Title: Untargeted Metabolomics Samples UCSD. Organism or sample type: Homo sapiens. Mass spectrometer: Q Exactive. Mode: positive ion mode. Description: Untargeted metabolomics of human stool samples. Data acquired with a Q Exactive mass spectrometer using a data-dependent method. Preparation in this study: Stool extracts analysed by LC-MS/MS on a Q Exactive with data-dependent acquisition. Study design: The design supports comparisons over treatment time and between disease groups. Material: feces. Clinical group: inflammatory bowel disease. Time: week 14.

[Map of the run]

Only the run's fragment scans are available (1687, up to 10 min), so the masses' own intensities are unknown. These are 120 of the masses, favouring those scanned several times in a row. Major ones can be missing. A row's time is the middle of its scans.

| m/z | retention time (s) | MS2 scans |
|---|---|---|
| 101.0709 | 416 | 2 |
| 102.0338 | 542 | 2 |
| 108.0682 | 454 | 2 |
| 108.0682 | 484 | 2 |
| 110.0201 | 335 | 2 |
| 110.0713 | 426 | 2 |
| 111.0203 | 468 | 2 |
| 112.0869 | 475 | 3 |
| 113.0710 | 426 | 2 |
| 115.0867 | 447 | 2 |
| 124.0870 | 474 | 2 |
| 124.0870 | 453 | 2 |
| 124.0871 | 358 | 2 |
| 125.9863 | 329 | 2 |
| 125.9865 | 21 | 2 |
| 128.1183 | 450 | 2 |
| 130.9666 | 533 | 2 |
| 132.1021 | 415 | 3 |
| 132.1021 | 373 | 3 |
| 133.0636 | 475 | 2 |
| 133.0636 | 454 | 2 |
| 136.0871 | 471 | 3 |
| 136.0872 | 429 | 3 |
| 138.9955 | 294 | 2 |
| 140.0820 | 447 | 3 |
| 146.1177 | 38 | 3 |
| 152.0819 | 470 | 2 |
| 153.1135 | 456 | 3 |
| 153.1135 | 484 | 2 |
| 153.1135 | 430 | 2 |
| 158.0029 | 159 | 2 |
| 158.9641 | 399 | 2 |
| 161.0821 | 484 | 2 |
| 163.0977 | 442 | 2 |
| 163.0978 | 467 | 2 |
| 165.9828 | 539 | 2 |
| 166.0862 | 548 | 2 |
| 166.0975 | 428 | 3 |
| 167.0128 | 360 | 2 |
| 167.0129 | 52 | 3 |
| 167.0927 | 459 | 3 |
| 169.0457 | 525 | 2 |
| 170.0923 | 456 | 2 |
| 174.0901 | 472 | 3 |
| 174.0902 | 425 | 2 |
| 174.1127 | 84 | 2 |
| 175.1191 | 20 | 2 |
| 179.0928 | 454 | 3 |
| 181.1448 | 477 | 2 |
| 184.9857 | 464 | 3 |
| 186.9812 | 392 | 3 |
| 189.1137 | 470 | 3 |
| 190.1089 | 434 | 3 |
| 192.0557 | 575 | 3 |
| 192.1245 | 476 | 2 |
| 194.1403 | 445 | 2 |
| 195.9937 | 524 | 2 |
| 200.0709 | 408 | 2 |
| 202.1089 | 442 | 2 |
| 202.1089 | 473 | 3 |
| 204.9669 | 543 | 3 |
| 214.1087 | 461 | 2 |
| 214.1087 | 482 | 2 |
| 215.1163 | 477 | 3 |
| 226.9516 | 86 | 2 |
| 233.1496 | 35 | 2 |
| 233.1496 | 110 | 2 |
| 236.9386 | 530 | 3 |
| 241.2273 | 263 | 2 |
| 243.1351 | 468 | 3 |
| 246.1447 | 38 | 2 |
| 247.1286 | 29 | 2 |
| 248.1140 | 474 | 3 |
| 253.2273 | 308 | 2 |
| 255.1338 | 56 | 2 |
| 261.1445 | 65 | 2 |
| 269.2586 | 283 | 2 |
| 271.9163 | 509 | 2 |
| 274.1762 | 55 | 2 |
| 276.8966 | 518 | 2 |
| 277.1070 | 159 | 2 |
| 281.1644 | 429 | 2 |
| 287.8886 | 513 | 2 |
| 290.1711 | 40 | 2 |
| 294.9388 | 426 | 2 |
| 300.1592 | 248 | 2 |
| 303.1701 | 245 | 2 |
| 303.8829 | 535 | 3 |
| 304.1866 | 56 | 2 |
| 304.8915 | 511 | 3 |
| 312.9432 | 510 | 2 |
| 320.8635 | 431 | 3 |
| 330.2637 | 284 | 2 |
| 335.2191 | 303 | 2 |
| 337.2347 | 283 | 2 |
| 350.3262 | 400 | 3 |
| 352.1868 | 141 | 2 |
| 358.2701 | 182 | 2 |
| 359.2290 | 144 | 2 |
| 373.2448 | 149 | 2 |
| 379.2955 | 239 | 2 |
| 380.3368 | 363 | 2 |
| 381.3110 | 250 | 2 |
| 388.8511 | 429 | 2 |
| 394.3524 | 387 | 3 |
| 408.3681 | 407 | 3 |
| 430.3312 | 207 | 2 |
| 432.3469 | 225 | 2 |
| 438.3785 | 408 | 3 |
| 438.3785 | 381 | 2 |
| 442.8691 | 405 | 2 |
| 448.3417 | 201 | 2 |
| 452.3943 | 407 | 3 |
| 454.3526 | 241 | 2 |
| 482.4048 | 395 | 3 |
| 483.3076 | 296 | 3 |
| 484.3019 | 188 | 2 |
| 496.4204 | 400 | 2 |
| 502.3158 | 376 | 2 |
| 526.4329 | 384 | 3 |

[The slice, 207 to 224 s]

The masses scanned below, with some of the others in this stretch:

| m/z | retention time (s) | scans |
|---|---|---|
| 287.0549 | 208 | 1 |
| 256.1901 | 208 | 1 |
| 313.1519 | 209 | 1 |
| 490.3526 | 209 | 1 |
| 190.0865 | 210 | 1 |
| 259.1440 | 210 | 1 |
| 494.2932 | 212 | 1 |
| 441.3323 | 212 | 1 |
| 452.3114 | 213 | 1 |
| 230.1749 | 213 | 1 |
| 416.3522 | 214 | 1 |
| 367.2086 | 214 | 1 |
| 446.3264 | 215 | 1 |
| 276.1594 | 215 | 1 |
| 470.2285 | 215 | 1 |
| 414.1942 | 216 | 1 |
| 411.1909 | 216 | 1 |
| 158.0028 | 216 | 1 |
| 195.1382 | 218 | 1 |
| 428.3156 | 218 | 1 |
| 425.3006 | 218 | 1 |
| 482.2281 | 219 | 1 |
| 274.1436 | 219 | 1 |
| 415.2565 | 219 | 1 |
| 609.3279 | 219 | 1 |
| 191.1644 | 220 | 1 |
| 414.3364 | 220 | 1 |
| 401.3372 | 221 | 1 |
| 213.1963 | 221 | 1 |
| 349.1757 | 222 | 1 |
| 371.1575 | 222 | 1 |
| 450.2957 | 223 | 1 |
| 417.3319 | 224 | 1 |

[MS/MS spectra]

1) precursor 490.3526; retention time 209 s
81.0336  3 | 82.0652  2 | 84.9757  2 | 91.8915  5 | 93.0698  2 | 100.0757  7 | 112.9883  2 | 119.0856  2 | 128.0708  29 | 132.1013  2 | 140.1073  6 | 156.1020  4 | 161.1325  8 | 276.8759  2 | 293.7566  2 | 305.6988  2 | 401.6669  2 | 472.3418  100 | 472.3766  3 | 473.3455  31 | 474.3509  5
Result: Composition C29H48NO5+; not identified further. Estimated probability 0.99.
Peak formulas, by exact mass: 100.0757 C5H10NO+; 128.0708 C6H10NO2+; 140.1073 C8H14NO+; 161.1325 C12H17+; 472.3418 C29H46NO4+

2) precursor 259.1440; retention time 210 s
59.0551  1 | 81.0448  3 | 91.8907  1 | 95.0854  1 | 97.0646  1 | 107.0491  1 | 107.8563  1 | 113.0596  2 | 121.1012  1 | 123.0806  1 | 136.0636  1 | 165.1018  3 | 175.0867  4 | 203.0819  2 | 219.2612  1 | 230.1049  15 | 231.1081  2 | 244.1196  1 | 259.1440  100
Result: Likely formula C15H18N2O2 ([M+H]+, ion C15H19N2O2+). Estimated probability 0.82.
Peak formulas, by exact mass: 81.0448 C4H5N2+; 95.0854 C7H11+; 97.0646 C6H9O+; 107.0491 C7H7O+; 113.0596 C6H9O2+; 121.1012 C9H13+; 123.0806 C8H11O+; 165.1018 C9H13N2O+; 175.0867 C10H11N2O+; 203.0819 C11H11N2O2+; 230.1049 C13H14N2O2+•; 259.1440 precursor
Chance of each structure for C15H18N2O2 [M+H]+: 0.46 3-butan-2-yl-6-[(4-hydroxyphenyl)methyl]-1H-pyrazin-2-one, CCC(C)c1ncc(Cc2ccc(O)cc2)[nH]c1=O; 0.06 N-(4-hydroxy-2-methyl-3-propylquinolin-6-yl)acetamide, CCCc1c(C)nc2ccc(NC(C)=O)cc2c1O; 0.48 other

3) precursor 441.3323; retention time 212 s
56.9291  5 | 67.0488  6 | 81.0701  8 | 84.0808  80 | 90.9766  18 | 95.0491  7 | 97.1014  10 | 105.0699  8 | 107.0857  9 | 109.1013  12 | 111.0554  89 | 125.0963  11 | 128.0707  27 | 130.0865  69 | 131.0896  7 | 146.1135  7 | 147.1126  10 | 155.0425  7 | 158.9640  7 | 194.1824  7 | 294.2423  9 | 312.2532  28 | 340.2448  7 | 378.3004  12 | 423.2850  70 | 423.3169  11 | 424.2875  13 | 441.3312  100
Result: Tentative composition C24H45N2O5+. This ion alone may not settle the call. Estimated probability 0.50.
Peak formulas, by exact mass: 81.0701 C6H9+; 84.0808 C5H10N+; 95.0491 C6H7O+; 97.1014 C7H13+; 105.0699 C8H9+; 107.0857 C8H11+; 109.1013 C8H13+; 111.0554 C5H7N2O+; 125.0963 C8H13O+; 128.0707 C6H10NO2+; 130.0865 C6H12NO2+; 147.1126 C6H15N2O2+; 294.2423 C18H32NO2+; 312.2532 C18H34NO3+; 378.3004 C23H40NO3+; 441.3312 precursor

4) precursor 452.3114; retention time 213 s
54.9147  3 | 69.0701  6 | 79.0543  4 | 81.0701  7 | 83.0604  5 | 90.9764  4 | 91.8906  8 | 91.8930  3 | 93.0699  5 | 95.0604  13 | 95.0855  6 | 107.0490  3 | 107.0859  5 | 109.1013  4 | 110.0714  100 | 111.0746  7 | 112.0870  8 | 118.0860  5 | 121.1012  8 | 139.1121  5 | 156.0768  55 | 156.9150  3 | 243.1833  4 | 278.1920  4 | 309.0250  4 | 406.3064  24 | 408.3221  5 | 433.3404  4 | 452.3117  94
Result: Likely formula C24H41N3O5 ([M+H]+, ion C24H42N3O5+). Estimated probability 0.91. Likely class: Carboxylic acids and derivatives.
Peak formulas, by exact mass: 69.0701 C5H9+; 81.0701 C6H9+; 83.0604 C4H7N2+; 93.0699 C7H9+; 95.0604 C5H7N2+; 95.0855 C7H11+; 107.0859 C8H11+; 109.1013 C8H13+; 110.0714 C5H8N3+; 112.0870 C5H10N3+; 118.0860 C5H12NO2+; 121.1012 C9H13+; 139.1121 C9H15O+; 156.0768 C6H10N3O2+; 406.3064 C23H40N3O3+; 408.3221 C23H42N3O3+; 452.3117 precursor
Chance of each structure for C24H41N3O5 [M+H]+: 0.12 O=C(O)CCCCCCCCCCCCCCCCC(=O)NC(Cc1cnc[nH]1)C(=O)O (in silico); 0.04 O=C(CCCCCCCC1OC1CCCCCCCCO)NC(Cc1cnc[nH]1)C(=O)O (in silico); 0.84 other

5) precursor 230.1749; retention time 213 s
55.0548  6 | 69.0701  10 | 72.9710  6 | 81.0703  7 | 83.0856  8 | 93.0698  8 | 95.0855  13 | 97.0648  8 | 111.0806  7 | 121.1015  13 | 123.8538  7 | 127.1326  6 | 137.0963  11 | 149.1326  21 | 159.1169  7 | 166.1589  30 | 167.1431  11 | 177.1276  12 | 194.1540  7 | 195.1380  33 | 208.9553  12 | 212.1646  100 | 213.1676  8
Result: Likely formula C12H23NO3 ([M+H]+, ion C12H24NO3+). Estimated probability 0.94. Likely class: Fatty Acyls.
Peak formulas, by exact mass: 55.0548 C4H7+; 69.0701 C5H9+; 81.0703 C6H9+; 83.0856 C6H11+; 93.0698 C7H9+; 95.0855 C7H11+; 97.0648 C6H9O+; 111.0806 C7H11O+; 121.1015 C9H13+; 137.0963 C9H13O+; 149.1326 C11H17+; 159.1169 C12H15+; 166.1589 C11H20N+; 167.1431 C11H19O+; 177.1276 C12H17O+; 194.1540 C12H20NO+; 195.1380 C12H19O2+; 212.1646 C12H22NO2+
Chance of each structure for C12H23NO3 [M+H]+: 0.21 12-amino-12-oxododecanoic acid, NC(=O)CCCCCCCCCCC(=O)O (in silico); 0.79 other

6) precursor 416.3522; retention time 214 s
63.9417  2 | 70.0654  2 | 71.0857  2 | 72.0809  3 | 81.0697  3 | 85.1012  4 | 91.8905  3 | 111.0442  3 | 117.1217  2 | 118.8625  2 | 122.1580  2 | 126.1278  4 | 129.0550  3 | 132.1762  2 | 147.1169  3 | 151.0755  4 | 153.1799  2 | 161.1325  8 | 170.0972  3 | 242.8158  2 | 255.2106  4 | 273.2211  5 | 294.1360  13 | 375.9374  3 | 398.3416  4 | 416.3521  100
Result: Composition C27H46NO2+; not identified further. Estimated probability 0.97. Likely class: Steroids and steroid derivatives.
Peak formulas, by exact mass: 70.0654 C4H8N+; 71.0857 C5H11+; 72.0809 C4H10N+; 81.0697 C6H9+; 85.1012 C6H13+; 111.0442 C6H7O2+; 126.1278 C8H16N+; 147.1169 C11H15+; 151.0755 C9H11O2+; 161.1325 C12H17+; 170.0972 C12H12N+; 255.2106 C19H27+; 273.2211 C19H29O+; 398.3416 C27H44NO+; 416.3521 precursor

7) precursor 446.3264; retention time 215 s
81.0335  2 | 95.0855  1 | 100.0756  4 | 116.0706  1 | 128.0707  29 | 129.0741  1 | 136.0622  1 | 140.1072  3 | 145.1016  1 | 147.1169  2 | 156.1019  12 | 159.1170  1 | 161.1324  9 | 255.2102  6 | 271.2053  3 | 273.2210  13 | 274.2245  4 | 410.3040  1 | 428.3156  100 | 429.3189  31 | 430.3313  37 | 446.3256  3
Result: Composition C27H44NO4+; not identified further. Estimated probability 1.00. Likely class: Steroids and steroid derivatives.
Peak formulas, by exact mass: 100.0756 C5H10NO+; 128.0707 C6H10NO2+; 156.1019 C8H14NO2+; 161.1324 C12H17+; 255.2102 C19H27+; 273.2210 C19H29O+; 428.3156 C27H42NO3+; 446.3256 precursor

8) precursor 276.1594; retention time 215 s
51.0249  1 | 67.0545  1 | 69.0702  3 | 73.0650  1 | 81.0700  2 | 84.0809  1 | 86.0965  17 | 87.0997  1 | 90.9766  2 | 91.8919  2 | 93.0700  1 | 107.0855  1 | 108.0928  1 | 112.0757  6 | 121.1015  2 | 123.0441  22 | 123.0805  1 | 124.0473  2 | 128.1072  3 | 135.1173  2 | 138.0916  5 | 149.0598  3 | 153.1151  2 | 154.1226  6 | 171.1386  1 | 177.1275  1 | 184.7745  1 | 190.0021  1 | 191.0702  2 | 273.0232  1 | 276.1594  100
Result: Likely formula C16H21NO3 ([M+H]+, ion C16H22NO3+). Estimated probability 0.94.
Peak formulas, by exact mass: 67.0545 C5H7+; 69.0702 C5H9+; 73.0650 C4H9O+; 81.0700 C6H9+; 84.0809 C5H10N+; 86.0965 C5H12N+; 93.0700 C7H9+; 107.0855 C8H11+; 112.0757 C6H10NO+; 121.1015 C9H13+; 123.0441 C7H7O2+; 123.0805 C8H11O+; 128.1072 C7H14NO+; 135.1173 C10H15+; 138.0916 C8H12NO+; 149.0598 C9H9O2+; 154.1226 C9H16NO+; 171.1386 C10H19O2+; 177.1275 C12H17O+; 191.0702 C11H11O3+; 276.1594 precursor
Chance of each structure for C16H21NO3 [M+H]+: 0.18 O=C(C=CCCc1ccc(O)c(O)c1)N1CCCCC1 (in silico); 0.82 other

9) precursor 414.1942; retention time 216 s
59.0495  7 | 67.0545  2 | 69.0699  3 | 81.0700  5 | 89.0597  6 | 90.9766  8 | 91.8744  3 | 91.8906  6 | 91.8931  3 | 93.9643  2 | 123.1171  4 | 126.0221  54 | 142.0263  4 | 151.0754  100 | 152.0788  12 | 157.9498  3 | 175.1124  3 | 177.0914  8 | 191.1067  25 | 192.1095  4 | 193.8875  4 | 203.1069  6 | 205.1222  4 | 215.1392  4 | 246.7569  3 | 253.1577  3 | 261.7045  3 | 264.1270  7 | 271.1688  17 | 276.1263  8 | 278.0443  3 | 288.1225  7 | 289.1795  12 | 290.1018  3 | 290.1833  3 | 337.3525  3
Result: Likely formula C20H31NO6S ([M+H]+, ion C20H32NO6S+). Estimated probability 0.93.
Peak formulas, by exact mass: 59.0495 C3H7O+; 81.0700 C6H9+; 89.0597 C4H9O2+; 123.1171 C9H15+; 126.0221 C2H8NO3S+; 151.0754 C9H11O2+; 177.0914 C11H13O2+; 191.1067 C12H15O2+; 203.1069 C13H15O2+; 264.1270 C11H22NO4S+; 271.1688 C18H23O2+; 276.1263 C12H22NO4S+; 289.1795 C18H25O3+
Chance of each structure for C20H31NO6S [M+H]+: 0.23 Cc1c(O)cc2c(c1C)OC(C)(CCCC(C)C(=O)NCCS(=O)(=O)O)CC2 (in silico); 0.77 other

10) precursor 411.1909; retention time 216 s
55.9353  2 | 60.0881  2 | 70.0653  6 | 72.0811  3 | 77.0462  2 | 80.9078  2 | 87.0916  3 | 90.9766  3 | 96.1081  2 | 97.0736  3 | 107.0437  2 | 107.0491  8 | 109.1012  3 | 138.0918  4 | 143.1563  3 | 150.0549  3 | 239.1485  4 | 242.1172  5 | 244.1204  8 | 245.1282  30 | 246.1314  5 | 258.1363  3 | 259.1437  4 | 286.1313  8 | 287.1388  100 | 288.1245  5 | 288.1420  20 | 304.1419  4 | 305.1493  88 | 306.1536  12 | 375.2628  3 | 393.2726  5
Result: Fragments with one fitting formula: 107.0491 C7H7O+, 70.0653 C4H8N+.

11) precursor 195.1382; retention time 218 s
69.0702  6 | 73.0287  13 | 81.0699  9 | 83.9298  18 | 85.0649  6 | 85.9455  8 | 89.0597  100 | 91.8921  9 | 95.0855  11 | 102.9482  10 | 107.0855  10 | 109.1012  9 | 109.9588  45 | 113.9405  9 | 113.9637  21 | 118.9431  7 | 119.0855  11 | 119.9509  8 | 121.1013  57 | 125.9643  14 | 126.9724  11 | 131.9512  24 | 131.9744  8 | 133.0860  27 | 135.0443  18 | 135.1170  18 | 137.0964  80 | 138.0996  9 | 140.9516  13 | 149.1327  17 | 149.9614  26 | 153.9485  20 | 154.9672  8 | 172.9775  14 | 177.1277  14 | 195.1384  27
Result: Likely formula C12H18O2 ([M+H]+, ion C12H19O2+). Estimated probability 0.90.
Peak formulas, by exact mass: 69.0702 C5H9+; 73.0287 C3H5O2+; 81.0699 C6H9+; 85.0649 C5H9O+; 95.0855 C7H11+; 107.0855 C8H11+; 109.1012 C8H13+; 119.0855 C9H11+; 121.1013 C9H13+; 135.1170 C10H15+; 137.0964 C9H13O+; 149.1327 C11H17+; 177.1277 C12H17O+; 195.1384 precursor

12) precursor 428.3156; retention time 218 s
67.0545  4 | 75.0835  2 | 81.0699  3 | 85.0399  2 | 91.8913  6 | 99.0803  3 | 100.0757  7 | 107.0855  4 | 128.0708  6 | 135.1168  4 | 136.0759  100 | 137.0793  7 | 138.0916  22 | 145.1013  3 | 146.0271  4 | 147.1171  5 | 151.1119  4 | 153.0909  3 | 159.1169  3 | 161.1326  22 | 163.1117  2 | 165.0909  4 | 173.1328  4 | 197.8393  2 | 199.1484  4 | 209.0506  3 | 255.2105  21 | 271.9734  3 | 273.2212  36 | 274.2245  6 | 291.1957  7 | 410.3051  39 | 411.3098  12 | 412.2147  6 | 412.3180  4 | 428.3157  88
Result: Composition C27H42NO3+; not identified further. Estimated probability 1.00. Likely class: Steroids and steroid derivatives.
Peak formulas, by exact mass: 100.0757 C5H10NO+; 128.0708 C6H10NO2+; 135.1168 C10H15+; 136.0759 C8H10NO+; 138.0916 C8H12NO+; 147.1171 C11H15+; 161.1326 C12H17+; 165.0909 C10H13O2+; 255.2105 C19H27+; 273.2212 C19H29O+; 291.1957 C18H27O3+; 410.3051 C27H40NO2+; 428.3157 precursor

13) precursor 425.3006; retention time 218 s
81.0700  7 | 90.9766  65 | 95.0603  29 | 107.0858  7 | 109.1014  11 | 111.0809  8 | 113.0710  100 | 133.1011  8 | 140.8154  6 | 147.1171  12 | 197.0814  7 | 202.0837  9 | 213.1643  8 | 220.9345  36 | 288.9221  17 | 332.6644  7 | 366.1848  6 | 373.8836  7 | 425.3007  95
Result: Fragments with one fitting formula: 147.1171 C11H15+, 133.1011 C10H13+, 113.0710 C5H9N2O+, 111.0809 C7H11O+, 109.1014 C8H13+, 107.0858 C8H11+, 95.0603 C5H7N2+, 81.0700 C6H9+.

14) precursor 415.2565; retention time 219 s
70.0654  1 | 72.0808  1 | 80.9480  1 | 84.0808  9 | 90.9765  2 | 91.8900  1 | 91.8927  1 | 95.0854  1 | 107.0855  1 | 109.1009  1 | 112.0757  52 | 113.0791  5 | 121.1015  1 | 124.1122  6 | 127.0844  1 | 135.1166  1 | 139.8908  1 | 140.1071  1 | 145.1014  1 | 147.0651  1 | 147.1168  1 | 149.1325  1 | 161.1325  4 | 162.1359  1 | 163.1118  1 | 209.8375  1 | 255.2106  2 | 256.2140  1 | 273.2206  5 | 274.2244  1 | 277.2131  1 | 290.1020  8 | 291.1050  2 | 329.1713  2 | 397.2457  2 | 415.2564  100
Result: Likely formula C22H36N2O4 ([M+Na]+, ion C22H36N2NaO4+). This ion alone may not settle the call. Estimated probability 0.73.
Peak formulas, by exact mass: 84.0808 C5H10N+; 112.0757 C6H10NO+; 124.1122 C8H14N+; 161.1325 C12H17+; 255.2106 C19H27+; 273.2206 C19H29O+; 397.2457 C22H34N2NaO3+; 415.2564 precursor

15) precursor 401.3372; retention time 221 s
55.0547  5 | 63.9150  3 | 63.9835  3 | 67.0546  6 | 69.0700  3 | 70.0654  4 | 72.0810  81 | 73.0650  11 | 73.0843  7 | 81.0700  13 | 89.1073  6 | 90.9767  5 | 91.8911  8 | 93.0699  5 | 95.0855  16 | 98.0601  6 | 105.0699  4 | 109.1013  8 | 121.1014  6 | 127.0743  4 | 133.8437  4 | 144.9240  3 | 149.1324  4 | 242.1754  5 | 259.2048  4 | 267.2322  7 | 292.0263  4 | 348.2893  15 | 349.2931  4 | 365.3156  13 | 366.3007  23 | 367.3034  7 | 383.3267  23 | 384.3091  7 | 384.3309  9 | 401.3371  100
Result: Likely formula C22H44N2O4 ([M+H]+, ion C22H45N2O4+). Estimated probability 0.95.
Peak formulas, by exact mass: 55.0547 C4H7+; 67.0546 C5H7+; 69.0700 C5H9+; 70.0654 C4H8N+; 72.0810 C4H10N+; 73.0650 C4H9O+; 81.0700 C6H9+; 89.1073 C4H13N2+; 93.0699 C7H9+; 95.0855 C7H11+; 98.0601 C5H8NO+; 105.0699 C8H9+; 109.1013 C8H13+; 121.1014 C9H13+; 149.1324 C11H17+; 242.1754 C13H24NO3+; 267.2322 C17H31O2+; 348.2893 C22H38NO2+; 365.3156 C22H41N2O2+; 366.3007 C22H40NO3+; 383.3267 C22H43N2O3+; 401.3371 precursor

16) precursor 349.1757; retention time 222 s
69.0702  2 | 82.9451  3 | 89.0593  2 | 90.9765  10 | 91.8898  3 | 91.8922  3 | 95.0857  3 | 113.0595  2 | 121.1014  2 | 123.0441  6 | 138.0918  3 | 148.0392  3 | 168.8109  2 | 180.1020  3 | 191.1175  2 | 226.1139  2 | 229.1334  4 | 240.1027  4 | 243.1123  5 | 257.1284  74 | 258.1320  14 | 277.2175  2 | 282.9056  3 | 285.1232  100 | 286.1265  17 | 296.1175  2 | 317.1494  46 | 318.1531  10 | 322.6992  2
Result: Likely formula C18H24N2O5 ([M+H]+, ion C18H25N2O5+). Estimated probability 0.92.
Peak formulas, by exact mass: 123.0441 C7H7O2+; 243.1123 C14H15N2O2+; 257.1284 C15H17N2O2+; 285.1232 C16H17N2O3+; 317.1494 C17H21N2O4+

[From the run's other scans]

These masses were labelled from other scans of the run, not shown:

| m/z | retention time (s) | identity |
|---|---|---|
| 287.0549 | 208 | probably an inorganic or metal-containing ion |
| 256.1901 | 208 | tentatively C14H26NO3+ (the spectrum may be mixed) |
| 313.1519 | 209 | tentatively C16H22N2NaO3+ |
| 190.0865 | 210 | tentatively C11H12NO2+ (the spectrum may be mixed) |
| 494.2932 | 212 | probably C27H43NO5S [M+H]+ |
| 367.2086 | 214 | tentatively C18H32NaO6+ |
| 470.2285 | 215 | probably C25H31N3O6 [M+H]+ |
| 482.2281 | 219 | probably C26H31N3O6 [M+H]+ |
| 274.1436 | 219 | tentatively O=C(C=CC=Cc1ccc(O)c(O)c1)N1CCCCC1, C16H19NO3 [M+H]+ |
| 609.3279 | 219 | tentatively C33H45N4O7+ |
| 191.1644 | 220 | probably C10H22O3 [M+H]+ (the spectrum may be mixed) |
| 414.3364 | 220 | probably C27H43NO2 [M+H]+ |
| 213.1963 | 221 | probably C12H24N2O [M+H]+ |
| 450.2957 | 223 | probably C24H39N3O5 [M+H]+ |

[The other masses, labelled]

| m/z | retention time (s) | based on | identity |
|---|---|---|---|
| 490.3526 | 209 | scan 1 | C29H48NO5+ |
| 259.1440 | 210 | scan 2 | probably C15H18N2O2 [M+H]+ |
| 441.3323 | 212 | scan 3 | tentatively C24H45N2O5+ |
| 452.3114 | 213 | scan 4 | probably C24H41N3O5 [M+H]+ |
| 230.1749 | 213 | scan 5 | probably C12H23NO3 [M+H]+ |
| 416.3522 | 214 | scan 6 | C27H46NO2+ |
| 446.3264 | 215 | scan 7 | C27H44NO4+ |
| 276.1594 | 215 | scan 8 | probably C16H21NO3 [M+H]+ |
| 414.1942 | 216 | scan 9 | probably C20H31NO6S [M+H]+ |
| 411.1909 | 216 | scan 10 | unknown |
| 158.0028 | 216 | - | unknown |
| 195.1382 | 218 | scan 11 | probably C12H18O2 [M+H]+ |
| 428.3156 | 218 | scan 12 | C27H42NO3+ |
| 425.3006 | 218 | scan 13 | unknown |
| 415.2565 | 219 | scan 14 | probably C22H36N2O4 [M+Na]+ |
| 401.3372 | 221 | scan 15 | probably C22H44N2O4 [M+H]+ |
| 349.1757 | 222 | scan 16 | probably C18H24N2O5 [M+H]+ |
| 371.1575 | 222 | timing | probably [M+Na]+ of the molecule that gives 349.1757 (C18H24N2O5) |
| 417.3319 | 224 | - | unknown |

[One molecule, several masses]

- At 222 s, 2 masses probably come from one molecule, C18H24N2O5: 349.1757 [M+H]+ and 371.1575 [M+Na]+.